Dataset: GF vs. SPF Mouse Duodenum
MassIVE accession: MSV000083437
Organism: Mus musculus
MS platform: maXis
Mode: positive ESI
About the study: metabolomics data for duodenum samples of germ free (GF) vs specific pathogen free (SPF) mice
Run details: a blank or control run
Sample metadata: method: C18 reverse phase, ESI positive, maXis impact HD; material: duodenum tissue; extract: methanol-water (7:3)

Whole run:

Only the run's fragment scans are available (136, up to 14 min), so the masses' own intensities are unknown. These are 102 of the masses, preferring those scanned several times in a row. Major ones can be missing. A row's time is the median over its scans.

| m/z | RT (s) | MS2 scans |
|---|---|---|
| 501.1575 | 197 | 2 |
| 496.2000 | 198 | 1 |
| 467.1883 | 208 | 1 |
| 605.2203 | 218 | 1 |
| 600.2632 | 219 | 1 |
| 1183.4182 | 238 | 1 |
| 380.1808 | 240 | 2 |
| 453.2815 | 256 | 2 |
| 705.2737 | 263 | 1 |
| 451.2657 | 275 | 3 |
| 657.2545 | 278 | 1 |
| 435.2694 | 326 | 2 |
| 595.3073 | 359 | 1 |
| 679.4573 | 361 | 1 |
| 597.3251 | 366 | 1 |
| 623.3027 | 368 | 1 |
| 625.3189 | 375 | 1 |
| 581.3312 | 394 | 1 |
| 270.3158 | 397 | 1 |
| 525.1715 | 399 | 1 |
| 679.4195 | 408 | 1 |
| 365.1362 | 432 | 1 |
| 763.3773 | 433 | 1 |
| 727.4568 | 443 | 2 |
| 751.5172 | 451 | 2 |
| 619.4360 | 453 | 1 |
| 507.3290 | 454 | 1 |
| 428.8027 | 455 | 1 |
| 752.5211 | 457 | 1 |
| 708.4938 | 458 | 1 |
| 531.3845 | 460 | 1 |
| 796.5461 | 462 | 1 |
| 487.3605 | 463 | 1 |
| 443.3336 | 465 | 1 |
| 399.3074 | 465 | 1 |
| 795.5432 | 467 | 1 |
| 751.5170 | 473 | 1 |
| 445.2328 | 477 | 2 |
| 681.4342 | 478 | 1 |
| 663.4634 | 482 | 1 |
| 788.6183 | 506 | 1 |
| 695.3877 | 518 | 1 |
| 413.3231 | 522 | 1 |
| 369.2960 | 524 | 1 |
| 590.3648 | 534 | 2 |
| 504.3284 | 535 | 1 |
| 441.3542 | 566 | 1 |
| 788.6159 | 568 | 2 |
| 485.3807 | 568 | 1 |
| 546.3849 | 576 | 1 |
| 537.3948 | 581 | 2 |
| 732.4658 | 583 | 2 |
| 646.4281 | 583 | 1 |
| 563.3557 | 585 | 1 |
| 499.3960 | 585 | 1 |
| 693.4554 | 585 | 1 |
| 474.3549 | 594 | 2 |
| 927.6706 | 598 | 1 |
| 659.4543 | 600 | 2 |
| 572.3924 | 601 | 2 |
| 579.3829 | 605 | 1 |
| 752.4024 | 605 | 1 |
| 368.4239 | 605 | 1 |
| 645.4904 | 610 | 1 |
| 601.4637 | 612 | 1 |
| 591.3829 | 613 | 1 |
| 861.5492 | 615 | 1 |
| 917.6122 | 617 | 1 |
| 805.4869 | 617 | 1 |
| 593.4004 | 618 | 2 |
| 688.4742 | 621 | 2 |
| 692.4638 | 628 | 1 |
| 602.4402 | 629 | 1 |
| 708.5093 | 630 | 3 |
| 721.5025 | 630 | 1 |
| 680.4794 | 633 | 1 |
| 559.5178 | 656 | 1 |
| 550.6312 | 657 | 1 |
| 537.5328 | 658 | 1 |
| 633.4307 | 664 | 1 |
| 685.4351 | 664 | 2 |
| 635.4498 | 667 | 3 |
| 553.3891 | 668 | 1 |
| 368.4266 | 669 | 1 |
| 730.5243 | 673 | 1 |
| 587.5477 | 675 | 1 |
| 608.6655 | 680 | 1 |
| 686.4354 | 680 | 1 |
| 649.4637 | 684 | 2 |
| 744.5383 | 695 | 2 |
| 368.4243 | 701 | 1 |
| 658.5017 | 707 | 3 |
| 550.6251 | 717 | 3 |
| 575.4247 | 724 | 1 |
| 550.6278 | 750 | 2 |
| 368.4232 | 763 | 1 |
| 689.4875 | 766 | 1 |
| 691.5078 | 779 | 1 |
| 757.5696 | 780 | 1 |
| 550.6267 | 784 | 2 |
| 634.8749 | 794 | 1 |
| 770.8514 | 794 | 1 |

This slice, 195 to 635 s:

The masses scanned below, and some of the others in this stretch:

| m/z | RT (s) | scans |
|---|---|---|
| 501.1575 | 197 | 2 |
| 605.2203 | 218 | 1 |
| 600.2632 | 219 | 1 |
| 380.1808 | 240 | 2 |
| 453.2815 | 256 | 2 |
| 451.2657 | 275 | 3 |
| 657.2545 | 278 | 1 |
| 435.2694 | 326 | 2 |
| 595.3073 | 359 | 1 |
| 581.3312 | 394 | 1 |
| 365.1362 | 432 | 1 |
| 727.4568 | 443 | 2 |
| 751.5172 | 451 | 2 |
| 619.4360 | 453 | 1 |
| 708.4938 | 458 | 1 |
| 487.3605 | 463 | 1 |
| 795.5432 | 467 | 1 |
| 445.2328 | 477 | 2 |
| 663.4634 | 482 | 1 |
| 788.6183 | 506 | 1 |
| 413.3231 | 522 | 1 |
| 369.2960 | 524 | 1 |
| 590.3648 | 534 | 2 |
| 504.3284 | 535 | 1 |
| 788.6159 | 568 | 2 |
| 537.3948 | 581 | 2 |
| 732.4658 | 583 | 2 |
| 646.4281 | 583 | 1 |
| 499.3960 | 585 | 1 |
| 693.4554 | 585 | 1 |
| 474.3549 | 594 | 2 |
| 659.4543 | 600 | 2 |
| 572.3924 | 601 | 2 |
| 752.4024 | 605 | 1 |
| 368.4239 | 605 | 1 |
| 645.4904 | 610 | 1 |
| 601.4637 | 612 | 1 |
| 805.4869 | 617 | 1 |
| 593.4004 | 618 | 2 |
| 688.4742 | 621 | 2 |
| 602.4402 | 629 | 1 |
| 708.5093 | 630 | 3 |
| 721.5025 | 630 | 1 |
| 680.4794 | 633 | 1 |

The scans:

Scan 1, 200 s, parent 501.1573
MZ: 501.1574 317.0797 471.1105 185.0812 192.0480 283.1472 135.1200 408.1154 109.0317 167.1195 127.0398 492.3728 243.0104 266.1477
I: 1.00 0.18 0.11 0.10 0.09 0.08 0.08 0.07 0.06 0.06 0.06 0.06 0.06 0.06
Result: Ion formula probably C20H30NaO13+. The call may need more than this one scan.

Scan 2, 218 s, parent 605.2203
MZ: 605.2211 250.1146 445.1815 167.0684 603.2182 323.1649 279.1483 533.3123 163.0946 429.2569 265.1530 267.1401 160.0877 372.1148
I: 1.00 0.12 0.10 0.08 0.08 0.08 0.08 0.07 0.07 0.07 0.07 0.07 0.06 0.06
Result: Ion formula probably C28H38NaO13+. This ion alone may not settle the call.

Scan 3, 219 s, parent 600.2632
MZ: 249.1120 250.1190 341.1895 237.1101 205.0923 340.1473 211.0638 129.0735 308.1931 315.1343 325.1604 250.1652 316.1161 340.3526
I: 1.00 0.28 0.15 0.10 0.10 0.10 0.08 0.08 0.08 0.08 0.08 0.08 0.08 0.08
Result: Likely formula C28H38O13 ([M+NH4]+, ion C28H42NO13+). Confidence 0.89. Class: Lignan glycosides.
Fragment ions: 249.1120 C14H17O4+; 250.1190 C14H18O4+•; 250.1652 C11H24NO5+; 341.1895 C25H25O+

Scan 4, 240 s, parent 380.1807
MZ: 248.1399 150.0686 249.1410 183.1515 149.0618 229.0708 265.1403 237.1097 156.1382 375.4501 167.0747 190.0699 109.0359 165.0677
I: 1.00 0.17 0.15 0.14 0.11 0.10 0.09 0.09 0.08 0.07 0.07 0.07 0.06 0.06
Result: Likely formula C18H25N3O6 ([M+H]+, ion C18H26N3O6+). Confidence 0.78.
Fragment ions: 156.1382 C9H18NO+; 229.0708 C10H13O6+ (C8H13N3 lost); 248.1399 C13H18N3O2+ (C5H8O4 lost); 265.1403 C10H21N2O6+ (C8H5N lost)

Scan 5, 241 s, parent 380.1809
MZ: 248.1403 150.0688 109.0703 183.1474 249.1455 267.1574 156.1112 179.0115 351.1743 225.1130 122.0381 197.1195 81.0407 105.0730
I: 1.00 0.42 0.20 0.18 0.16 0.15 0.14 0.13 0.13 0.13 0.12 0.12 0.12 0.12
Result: Ion formula probably C18H26N3O6+.

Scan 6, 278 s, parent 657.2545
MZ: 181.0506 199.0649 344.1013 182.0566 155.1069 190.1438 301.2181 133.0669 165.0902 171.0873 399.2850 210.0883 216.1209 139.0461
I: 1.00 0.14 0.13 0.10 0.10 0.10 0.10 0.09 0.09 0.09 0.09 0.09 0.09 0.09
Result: By mass alone: 171.0873 C6H11N4O2+, 155.1069 C9H15O2+.

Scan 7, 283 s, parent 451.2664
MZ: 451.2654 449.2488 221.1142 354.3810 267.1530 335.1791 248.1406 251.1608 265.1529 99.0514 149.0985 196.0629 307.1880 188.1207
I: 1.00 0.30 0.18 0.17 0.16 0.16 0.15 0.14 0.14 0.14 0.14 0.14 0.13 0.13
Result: Ion formula probably C23H40NaO7+. The call may need more than this one scan.

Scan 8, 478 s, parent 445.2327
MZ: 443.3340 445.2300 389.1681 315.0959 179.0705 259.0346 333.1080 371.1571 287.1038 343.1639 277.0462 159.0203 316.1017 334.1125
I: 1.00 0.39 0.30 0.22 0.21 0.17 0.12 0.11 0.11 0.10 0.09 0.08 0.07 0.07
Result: Ion formula probably C20H39NaO7P+.

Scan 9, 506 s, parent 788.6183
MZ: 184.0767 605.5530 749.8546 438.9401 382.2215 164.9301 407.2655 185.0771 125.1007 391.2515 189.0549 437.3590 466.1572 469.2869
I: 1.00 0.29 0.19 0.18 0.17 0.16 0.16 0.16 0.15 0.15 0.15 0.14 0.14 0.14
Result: Ion formula probably C44H87NO8P+. A better scan would help confirm this.

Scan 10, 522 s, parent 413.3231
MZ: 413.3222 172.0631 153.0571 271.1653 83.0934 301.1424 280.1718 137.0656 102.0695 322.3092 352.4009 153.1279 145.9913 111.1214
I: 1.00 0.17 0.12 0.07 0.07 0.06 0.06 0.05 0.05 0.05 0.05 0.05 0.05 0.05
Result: By mass alone: 153.1279 C10H17O+.

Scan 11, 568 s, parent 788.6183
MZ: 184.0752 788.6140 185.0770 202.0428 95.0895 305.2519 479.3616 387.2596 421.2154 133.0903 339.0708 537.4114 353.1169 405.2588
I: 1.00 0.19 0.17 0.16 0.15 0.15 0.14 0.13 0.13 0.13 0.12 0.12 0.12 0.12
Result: Ion formula probably C44H87NO8P+. A better scan would help confirm this.

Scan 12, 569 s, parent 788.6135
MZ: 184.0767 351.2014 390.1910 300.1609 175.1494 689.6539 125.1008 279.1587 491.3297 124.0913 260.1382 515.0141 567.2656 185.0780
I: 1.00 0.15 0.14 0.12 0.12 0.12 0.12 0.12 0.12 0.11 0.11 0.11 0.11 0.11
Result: Ion formula probably C44H87NO8P+.

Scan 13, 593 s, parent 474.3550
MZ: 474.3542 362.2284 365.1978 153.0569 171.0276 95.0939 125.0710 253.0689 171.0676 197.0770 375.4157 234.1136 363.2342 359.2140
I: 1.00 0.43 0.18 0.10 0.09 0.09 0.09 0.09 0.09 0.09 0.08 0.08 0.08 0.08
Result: By mass alone: 125.0710 C6H9N2O+.

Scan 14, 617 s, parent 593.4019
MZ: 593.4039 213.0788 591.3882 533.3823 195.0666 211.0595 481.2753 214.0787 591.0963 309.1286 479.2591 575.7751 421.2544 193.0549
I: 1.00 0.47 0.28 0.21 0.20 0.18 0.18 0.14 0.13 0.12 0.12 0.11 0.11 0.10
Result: Ion formula probably C32H58NaO8+.

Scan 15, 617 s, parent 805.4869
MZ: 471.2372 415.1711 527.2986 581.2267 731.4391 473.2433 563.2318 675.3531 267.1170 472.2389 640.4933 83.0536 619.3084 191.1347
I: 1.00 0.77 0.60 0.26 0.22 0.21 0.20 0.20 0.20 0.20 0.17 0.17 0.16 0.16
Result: Unassigned.

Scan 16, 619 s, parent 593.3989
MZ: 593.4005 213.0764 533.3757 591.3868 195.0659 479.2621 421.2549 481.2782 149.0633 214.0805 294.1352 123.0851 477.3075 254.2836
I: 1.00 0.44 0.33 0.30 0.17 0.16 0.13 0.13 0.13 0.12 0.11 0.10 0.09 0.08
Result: [M+Na]+ of C32H58O8; best candidate, uncertain: tris(2-ethylhexyl) 2-acetyloxypropane-1,2,3-tricarboxylate, CCCCC(CC)COC(=O)CC(CC(=O)OCC(CC)CCCC)(OC(C)=O)C(=O)OCC(CC)CCCC.

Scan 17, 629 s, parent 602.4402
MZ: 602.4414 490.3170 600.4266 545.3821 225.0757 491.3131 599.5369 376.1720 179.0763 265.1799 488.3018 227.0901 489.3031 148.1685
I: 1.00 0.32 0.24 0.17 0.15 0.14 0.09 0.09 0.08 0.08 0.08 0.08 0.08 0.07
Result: Ranked ion formulas (unconfirmed): C36H60NO6+, score 0.34.

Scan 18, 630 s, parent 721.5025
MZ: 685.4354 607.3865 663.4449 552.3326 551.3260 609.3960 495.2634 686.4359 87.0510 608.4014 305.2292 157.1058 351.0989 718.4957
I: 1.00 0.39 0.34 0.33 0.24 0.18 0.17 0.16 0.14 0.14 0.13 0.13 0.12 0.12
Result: Ion formula probably C44H70N2O4P+. This ion alone may not settle the call.

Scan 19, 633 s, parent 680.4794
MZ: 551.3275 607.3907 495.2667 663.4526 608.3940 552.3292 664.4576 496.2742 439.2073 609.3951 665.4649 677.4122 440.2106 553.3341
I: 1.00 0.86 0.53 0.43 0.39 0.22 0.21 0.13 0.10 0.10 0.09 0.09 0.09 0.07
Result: Likely Tris(2,4-di-tert-butylphenyl)phosphate, CC(C)(C)c1ccc(OP(=O)(Oc2ccc(C(C)(C)C)cc2C(C)(C)C)Oc2ccc(C(C)(C)C)cc2C(C)(C)C)c(C(C)(C)C)c1 (C42H63O4P, [M+NH4]+). Confidence 0.72. Class: Organic phosphoric acids and derivatives.
Ranked candidates for C42H63O4P [M+NH4]+: Tris(2,4-di-tert-butylphenyl)phosphate, CC(C)(C)c1ccc(OP(=O)(Oc2ccc(C(C)(C)C)cc2C(C)(C)C)Oc2ccc(C(C)(C)C)cc2C(C)(C)C)c(C(C)(C)C)c1, p=72%; not listed, p=28%
Fragment ions: 495.2667 C30H40O4P+ (C12H27N lost); 496.2742 C30H41O4P+•; 551.3275 C34H48O4P+ (C8H19N lost); 607.3907 C38H56O4P+ (C4H11N lost); 663.4526 C42H64O4P+ (NH3 lost)

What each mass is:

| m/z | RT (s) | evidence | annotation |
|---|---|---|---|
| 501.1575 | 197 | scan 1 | tentatively C20H30NaO13+ |
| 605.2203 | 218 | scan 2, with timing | probably [M+Na]+ of the molecule that gives 600.2632 (C28H38O13) |
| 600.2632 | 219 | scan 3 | probably C28H38O13 [M+NH4]+ |
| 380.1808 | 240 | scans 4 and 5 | probably C18H25N3O6 [M+H]+ |
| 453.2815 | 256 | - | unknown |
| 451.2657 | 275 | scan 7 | tentatively C23H40NaO7+ |
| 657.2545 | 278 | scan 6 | unknown |
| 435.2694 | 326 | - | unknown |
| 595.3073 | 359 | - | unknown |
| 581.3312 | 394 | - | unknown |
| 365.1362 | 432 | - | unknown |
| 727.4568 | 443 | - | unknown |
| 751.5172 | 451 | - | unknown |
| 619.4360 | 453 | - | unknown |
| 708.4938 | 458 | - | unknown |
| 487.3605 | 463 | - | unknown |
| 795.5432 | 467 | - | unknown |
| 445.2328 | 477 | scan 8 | tentatively C20H39NaO7P+ |
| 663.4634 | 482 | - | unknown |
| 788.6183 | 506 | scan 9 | tentatively C44H87NO8P+ |
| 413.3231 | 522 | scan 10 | unknown |
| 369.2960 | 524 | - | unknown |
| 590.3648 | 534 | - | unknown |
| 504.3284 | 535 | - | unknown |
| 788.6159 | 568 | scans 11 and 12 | tentatively C44H87NO8P+ |
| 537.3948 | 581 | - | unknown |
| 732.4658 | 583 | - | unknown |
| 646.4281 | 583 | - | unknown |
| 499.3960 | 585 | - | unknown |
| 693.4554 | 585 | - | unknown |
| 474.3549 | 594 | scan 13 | unknown |
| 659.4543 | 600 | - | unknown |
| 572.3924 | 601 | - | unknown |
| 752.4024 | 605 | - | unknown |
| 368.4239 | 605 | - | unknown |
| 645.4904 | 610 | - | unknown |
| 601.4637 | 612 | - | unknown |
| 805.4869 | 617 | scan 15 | unknown |
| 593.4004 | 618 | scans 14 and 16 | tentatively tris(2-ethylhexyl) 2-acetyloxypropane-1,2,3-tricarboxylate, C32H58O8 [M+Na]+, usually a lab contaminant |
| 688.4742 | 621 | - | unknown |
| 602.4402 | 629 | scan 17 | unknown |
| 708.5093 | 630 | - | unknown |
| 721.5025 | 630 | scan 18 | tentatively C44H70N2O4P+ |
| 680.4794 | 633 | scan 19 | likely Tris(2,4-di-tert-butylphenyl)phosphate, C42H63O4P [M+NH4]+, usually a lab contaminant |

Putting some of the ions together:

- At 219 s, 2 masses probably come from one molecule, C28H38O13: 600.2632 [M+NH4]+ and 605.2203 [M+Na]+.